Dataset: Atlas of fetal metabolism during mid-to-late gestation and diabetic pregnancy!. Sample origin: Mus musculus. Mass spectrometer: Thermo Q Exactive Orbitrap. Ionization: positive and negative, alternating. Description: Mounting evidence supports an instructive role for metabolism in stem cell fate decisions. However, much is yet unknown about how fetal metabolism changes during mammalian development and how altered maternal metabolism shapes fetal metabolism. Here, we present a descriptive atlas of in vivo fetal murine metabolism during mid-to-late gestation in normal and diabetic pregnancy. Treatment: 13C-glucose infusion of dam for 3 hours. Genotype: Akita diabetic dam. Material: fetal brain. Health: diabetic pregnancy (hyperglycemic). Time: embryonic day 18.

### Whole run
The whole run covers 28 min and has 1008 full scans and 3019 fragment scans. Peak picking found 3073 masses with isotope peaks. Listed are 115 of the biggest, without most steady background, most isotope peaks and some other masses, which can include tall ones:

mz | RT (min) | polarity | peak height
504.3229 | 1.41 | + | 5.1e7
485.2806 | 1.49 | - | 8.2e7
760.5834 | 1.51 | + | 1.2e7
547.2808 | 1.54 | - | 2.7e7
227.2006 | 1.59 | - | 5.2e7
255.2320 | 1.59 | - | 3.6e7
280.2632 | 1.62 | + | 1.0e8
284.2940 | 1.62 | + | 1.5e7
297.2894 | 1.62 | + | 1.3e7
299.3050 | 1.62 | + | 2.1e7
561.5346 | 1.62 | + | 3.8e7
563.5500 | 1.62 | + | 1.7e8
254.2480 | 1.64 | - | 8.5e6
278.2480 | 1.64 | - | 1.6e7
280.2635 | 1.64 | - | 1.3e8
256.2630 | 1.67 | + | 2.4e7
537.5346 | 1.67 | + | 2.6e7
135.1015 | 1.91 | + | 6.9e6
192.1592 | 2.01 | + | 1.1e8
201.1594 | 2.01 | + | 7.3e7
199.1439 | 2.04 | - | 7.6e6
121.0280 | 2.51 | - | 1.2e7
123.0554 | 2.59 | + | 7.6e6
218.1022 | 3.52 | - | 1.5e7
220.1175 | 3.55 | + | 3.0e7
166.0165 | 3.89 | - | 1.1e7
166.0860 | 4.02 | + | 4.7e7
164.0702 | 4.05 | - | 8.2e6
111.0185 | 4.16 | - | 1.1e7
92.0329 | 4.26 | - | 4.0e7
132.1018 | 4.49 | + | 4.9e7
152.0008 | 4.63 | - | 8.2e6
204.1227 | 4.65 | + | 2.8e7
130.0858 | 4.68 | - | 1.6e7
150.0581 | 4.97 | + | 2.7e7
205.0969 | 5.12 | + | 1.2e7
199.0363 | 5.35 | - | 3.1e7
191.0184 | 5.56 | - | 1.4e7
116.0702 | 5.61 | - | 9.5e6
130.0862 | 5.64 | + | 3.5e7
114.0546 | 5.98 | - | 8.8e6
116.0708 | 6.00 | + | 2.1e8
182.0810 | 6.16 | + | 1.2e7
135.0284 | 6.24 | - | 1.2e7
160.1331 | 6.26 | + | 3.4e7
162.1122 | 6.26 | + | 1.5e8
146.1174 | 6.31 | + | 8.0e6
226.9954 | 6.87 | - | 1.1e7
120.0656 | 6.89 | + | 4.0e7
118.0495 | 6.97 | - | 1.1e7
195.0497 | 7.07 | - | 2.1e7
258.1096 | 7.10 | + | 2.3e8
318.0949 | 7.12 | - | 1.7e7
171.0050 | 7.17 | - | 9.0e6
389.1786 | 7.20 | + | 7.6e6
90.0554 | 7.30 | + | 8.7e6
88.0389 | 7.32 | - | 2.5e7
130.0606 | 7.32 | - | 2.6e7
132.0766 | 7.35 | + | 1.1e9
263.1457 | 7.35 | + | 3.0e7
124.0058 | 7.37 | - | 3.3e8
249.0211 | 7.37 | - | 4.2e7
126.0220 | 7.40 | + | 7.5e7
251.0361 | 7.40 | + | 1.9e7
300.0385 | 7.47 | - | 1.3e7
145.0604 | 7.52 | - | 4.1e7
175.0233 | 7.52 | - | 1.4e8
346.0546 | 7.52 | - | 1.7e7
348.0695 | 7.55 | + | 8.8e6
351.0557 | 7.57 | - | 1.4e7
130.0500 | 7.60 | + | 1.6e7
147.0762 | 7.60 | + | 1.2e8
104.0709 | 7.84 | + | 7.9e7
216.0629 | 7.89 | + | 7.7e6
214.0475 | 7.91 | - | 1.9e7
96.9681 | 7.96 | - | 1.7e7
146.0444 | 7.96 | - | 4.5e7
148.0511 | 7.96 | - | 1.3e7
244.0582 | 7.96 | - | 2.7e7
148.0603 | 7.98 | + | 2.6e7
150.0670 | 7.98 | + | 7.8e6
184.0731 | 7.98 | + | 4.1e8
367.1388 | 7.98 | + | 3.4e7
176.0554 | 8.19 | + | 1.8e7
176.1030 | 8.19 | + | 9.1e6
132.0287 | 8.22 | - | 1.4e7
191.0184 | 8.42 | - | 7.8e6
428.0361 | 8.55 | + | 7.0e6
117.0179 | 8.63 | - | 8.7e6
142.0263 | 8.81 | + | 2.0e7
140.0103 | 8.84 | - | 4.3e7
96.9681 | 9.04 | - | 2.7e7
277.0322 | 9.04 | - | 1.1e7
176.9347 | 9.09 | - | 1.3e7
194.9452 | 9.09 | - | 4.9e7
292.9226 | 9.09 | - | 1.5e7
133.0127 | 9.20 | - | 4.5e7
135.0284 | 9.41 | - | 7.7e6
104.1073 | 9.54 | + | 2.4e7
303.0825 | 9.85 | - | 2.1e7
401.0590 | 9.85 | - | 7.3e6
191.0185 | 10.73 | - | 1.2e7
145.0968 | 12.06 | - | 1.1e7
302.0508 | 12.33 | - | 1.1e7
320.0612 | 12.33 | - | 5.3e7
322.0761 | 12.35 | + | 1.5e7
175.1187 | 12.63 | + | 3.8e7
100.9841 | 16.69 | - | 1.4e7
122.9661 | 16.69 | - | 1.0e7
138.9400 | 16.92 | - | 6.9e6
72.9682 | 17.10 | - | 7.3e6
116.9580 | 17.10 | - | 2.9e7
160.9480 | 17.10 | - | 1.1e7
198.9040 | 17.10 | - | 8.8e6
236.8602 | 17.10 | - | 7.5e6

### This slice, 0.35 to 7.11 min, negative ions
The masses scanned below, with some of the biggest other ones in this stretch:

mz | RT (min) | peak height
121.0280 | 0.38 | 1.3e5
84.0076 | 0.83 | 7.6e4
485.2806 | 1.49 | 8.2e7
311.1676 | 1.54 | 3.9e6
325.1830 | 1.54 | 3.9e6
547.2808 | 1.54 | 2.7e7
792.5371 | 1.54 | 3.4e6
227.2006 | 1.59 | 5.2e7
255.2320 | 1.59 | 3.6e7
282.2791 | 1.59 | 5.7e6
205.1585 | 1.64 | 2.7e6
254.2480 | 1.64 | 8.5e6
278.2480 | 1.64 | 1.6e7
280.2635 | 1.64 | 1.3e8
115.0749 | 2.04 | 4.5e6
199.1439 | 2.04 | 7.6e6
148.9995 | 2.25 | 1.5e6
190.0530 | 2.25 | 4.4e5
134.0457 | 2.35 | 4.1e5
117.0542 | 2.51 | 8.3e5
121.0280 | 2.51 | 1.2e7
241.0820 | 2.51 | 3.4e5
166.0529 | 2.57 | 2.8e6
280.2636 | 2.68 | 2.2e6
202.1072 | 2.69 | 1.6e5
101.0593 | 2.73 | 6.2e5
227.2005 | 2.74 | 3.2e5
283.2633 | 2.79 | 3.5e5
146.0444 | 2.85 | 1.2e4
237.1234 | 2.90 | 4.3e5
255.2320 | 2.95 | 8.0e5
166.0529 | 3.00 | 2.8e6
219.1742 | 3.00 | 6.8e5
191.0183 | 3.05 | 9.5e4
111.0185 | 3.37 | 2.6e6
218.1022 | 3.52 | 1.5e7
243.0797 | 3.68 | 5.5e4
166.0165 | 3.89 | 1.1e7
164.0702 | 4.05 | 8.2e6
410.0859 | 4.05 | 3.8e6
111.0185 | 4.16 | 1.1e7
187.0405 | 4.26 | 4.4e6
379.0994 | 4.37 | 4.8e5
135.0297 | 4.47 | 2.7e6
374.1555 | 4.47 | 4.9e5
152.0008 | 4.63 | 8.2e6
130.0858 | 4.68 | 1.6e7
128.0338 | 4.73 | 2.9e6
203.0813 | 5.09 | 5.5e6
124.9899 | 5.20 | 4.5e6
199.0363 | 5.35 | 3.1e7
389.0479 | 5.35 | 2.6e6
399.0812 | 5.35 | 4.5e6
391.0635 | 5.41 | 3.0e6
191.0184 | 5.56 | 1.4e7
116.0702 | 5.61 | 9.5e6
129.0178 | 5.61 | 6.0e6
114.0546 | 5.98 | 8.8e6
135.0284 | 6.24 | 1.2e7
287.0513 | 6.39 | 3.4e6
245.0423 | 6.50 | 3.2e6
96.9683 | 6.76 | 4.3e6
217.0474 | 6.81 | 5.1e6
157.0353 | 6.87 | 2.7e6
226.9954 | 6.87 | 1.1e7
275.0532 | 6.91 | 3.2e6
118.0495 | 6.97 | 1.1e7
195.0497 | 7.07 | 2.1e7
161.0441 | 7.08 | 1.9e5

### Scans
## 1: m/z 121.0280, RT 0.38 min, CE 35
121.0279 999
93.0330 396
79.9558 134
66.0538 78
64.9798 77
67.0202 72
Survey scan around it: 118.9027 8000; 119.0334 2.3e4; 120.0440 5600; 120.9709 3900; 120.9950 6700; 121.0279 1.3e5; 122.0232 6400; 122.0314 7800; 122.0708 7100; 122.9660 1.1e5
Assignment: Losses from the precursor: CO to 93.0330. Low-mass fragments fit 67.0202 C4H3O-.

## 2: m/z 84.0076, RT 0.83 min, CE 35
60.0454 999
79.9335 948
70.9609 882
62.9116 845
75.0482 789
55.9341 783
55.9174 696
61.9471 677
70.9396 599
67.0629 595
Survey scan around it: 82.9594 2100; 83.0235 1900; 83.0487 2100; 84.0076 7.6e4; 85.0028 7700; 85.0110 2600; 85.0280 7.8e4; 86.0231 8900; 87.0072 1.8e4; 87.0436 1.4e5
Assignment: Reads as inorganic or metal-containing ion. Confidence 0.65.

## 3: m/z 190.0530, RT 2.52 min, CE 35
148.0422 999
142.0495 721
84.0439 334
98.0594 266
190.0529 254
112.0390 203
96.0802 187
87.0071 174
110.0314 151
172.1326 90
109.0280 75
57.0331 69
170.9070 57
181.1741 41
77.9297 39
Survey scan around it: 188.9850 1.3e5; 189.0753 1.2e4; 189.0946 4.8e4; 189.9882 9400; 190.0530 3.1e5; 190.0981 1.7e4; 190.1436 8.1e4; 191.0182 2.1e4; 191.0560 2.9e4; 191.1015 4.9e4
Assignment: Ion formula probably C7H12NO3S-. Another ion of the same compound would help confirm this. Much of the strong signal is not assigned to this ion.

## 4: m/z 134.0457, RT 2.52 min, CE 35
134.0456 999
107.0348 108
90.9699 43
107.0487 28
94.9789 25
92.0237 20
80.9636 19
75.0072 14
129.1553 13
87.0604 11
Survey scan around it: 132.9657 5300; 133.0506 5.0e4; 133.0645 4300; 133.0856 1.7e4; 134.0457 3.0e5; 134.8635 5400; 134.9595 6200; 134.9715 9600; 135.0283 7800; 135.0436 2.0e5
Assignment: Composition C4H8NO4-; not identified further. This scan alone may not settle the call.

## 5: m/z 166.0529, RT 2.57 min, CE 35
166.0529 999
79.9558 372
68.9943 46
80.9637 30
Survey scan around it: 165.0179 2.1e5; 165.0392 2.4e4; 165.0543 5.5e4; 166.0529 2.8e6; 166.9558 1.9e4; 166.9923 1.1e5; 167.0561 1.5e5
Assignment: Reads as inorganic or metal-containing ion. This scan alone may not settle the call. Confidence 0.78.

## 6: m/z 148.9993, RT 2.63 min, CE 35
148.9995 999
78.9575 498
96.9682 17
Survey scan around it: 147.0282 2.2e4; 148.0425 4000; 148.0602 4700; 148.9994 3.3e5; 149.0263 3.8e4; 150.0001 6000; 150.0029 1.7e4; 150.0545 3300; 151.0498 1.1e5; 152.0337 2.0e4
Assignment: Reads as inorganic or metal-containing ion. Confidence 0.65.

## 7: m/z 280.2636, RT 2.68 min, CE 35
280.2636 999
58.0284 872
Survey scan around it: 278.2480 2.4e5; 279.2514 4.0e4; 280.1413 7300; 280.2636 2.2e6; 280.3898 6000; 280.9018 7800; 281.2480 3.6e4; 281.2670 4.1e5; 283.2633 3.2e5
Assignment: Composition C18H34NO-; not identified further.

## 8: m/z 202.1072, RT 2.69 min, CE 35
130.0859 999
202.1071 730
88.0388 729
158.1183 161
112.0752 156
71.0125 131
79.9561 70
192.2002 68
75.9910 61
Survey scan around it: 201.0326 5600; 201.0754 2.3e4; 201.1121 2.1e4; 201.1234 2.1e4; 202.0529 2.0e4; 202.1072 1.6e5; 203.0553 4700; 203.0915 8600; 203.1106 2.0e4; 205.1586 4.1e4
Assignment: Ion formula probably C9H16NO4-.

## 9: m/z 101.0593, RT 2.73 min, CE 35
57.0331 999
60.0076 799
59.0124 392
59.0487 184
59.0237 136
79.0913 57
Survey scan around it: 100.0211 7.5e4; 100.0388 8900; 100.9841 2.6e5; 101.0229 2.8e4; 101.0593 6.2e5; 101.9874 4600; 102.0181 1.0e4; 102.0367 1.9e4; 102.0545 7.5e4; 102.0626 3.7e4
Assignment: Losses from the precursor: C2H2O to 59.0487, C3H6 to 59.0124.

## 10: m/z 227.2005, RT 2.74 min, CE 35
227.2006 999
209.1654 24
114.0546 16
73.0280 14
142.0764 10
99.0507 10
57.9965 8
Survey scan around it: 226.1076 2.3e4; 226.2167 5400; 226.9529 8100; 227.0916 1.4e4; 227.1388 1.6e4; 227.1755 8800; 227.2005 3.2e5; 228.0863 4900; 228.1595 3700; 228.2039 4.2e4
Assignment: Ion formula probably C14H27O2-. This scan alone may not settle the call.

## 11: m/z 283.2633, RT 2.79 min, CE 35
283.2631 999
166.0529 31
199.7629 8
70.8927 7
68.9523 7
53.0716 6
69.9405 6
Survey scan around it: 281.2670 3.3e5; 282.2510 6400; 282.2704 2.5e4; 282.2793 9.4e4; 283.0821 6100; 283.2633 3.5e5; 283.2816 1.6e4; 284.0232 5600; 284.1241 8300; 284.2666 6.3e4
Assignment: Ion formula probably C18H35O2-.

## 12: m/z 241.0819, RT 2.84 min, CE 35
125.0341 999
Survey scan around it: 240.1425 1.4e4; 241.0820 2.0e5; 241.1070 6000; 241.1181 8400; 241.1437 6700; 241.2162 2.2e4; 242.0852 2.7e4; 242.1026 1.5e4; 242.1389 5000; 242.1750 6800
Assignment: C10H13N2O5-; most likely C10H14N2O5 as [M-H]-. No structure assigned. This scan alone may not settle the call. Confidence 0.90.
Chance of each structure for C10H14N2O5 [M-H]-:
- Thymidine, Cc1cn(C2CC(O)C(CO)O2)c(=O)[nH]c1=O 40%
- none of these 60%

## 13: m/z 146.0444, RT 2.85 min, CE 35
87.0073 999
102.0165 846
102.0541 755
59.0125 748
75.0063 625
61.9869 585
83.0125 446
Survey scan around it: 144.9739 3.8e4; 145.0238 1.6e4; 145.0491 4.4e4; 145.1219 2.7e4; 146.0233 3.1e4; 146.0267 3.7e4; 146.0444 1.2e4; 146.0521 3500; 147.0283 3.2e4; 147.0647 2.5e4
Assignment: Ion formula probably C5H8NO4-. Possibly formed in the source. The spectrum may be mixed.

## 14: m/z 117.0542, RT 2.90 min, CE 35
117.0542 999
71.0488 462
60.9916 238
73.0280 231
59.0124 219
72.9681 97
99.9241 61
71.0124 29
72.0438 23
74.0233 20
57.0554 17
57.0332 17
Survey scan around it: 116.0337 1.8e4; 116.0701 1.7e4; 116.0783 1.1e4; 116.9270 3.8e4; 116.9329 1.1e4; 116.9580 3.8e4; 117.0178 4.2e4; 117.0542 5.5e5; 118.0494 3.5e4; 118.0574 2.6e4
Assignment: Losses from the precursor: CH2O2 to 71.0488, C4H8 to 60.9916.

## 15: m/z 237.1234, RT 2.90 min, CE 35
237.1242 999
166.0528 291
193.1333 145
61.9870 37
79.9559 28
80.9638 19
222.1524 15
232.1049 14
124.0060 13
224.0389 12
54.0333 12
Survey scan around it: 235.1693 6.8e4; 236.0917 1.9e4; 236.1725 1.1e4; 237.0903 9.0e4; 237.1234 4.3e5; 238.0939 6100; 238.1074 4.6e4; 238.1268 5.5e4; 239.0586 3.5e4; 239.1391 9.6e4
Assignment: Ion formula probably C12H17N2O3-. This scan alone may not settle the call.

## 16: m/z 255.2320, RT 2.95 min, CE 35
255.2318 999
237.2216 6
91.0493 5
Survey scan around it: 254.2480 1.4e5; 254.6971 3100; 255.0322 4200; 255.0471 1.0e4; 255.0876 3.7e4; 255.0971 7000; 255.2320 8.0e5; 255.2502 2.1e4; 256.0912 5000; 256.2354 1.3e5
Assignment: Ion formula probably C16H31O2-. This scan alone may not settle the call. Confidence 0.70.
Peaks:
- 237.2216 = C16H29O-
- 255.2318 = precursor

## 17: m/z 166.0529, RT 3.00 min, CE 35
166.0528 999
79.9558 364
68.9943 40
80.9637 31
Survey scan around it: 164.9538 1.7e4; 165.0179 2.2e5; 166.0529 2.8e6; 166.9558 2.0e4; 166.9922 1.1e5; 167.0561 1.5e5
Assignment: Reads as inorganic or metal-containing ion. This scan alone may not settle the call. Confidence 0.78.

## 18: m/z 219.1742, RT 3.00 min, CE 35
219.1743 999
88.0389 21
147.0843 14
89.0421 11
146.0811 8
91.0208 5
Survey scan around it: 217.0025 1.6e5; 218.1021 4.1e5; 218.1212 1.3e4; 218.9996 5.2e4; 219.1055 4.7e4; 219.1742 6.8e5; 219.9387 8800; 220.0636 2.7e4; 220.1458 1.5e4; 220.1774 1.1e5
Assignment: Ion formula probably C15H23O-. The call may need more than this one scan.

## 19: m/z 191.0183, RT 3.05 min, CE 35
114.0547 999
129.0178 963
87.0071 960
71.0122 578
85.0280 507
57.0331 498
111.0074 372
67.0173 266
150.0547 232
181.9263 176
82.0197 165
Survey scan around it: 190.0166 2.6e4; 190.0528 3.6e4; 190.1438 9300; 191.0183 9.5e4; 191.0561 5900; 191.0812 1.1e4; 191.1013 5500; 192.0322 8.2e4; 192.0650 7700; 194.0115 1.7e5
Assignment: C6H7O7-; most likely C6H8O7 as [M-H]-. No structure assigned. Much of the strong signal is not assigned to this ion.

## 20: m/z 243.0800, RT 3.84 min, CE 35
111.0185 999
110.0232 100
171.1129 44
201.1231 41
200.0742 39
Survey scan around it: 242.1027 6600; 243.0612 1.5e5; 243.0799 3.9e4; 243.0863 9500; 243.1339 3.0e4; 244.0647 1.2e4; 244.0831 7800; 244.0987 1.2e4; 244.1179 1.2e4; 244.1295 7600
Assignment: Ion formula probably C10H13N2O5-. The selected precursor is its M+2 isotope peak. Confidence 0.63. The spectrum may be mixed.

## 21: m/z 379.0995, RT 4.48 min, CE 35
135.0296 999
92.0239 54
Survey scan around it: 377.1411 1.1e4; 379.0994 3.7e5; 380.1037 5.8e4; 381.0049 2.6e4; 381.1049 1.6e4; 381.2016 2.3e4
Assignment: Unassigned.

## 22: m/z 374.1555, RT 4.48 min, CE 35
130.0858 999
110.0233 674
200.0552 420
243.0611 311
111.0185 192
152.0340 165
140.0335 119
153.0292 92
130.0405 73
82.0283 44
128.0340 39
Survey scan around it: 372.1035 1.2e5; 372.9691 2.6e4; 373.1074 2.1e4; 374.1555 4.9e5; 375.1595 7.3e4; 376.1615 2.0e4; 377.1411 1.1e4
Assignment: Ion formula probably C15H24N3O8-. Confidence 0.51.
Peaks:
- 130.0405 = C7H4N3-
- 200.0552 = C8H10NO5-
- 243.0611 = C9H11N2O6-

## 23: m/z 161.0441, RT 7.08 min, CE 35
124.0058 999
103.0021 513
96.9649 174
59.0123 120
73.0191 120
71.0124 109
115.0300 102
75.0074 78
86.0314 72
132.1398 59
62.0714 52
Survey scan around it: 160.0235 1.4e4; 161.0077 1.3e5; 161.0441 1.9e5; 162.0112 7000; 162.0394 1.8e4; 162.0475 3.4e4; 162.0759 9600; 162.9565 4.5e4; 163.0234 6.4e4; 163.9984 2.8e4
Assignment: Ion formula probably C6H9O5-. This scan alone may not settle the call. Much of the strong signal is not assigned to this ion.

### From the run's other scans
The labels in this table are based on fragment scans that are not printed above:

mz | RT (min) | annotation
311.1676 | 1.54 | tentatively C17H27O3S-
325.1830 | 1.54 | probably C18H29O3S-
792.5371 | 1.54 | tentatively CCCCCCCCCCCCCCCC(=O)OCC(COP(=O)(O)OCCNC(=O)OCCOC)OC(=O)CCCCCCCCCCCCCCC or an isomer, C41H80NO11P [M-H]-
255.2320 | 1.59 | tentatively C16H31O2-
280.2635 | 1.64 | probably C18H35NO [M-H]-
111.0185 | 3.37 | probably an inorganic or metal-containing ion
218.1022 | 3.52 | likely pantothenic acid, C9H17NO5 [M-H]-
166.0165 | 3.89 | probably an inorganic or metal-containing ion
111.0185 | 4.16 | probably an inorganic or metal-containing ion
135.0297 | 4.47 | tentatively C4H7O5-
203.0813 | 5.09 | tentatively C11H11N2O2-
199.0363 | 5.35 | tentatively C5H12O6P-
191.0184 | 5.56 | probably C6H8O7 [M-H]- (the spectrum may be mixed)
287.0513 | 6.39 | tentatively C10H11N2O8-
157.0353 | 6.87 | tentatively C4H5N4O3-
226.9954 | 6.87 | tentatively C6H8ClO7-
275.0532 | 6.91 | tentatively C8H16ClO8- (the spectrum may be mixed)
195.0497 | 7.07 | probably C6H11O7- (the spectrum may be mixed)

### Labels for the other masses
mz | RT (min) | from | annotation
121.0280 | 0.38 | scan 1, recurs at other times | unassigned (perhaps background, or a peak's tail)
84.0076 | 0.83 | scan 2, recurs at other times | probably an inorganic or metal-containing ion (perhaps background, or a peak's tail)
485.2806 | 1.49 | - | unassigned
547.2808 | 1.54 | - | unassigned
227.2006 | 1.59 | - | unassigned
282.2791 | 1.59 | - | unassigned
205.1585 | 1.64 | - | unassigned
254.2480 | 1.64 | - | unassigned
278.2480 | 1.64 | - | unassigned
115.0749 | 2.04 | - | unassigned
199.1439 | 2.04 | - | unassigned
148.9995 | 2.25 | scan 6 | probably an inorganic or metal-containing ion
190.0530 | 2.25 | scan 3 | tentatively C7H12NO3S- (the spectrum may be mixed)
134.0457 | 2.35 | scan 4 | probably C4H8NO4-
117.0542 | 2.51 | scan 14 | unassigned
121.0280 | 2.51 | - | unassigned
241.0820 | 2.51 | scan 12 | probably C10H14N2O5 [M-H]-
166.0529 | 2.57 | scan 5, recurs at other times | probably an inorganic or metal-containing ion (perhaps background, or a peak's tail)
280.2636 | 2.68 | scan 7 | probably C18H34NO-
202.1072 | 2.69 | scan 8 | tentatively C9H16NO4-
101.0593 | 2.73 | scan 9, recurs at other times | unassigned (perhaps background, or a peak's tail)
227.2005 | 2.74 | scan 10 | tentatively C14H27O2-
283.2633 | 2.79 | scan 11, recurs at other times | tentatively C18H35O2- (perhaps background, or a peak's tail)
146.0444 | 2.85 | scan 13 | tentatively C5H8NO4- (the spectrum may be mixed)
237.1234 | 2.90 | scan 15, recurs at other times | tentatively C12H17N2O3- (perhaps background, or a peak's tail)
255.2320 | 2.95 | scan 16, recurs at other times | tentatively C16H31O2- (perhaps background, or a peak's tail)
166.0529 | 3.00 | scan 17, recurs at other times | probably an inorganic or metal-containing ion (perhaps background, or a peak's tail)
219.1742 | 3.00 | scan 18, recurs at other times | tentatively C15H23O- (perhaps background, or a peak's tail)
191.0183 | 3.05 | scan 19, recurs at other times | probably C6H8O7 [M-H]- (the spectrum may be mixed) (perhaps background, or a peak's tail)
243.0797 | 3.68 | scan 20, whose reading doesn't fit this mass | unassigned
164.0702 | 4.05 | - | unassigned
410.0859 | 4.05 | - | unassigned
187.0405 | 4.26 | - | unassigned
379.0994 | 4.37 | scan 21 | unassigned
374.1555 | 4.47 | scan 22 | tentatively C15H24N3O8-
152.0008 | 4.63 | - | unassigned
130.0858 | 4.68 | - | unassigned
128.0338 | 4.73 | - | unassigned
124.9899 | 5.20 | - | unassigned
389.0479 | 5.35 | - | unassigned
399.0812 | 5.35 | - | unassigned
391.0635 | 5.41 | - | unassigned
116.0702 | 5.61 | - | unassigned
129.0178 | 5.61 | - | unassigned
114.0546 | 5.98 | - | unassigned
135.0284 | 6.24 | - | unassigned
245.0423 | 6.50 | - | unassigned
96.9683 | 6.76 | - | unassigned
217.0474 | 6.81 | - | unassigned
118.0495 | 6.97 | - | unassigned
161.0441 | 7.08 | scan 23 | tentatively C6H9O5- (the spectrum may be mixed)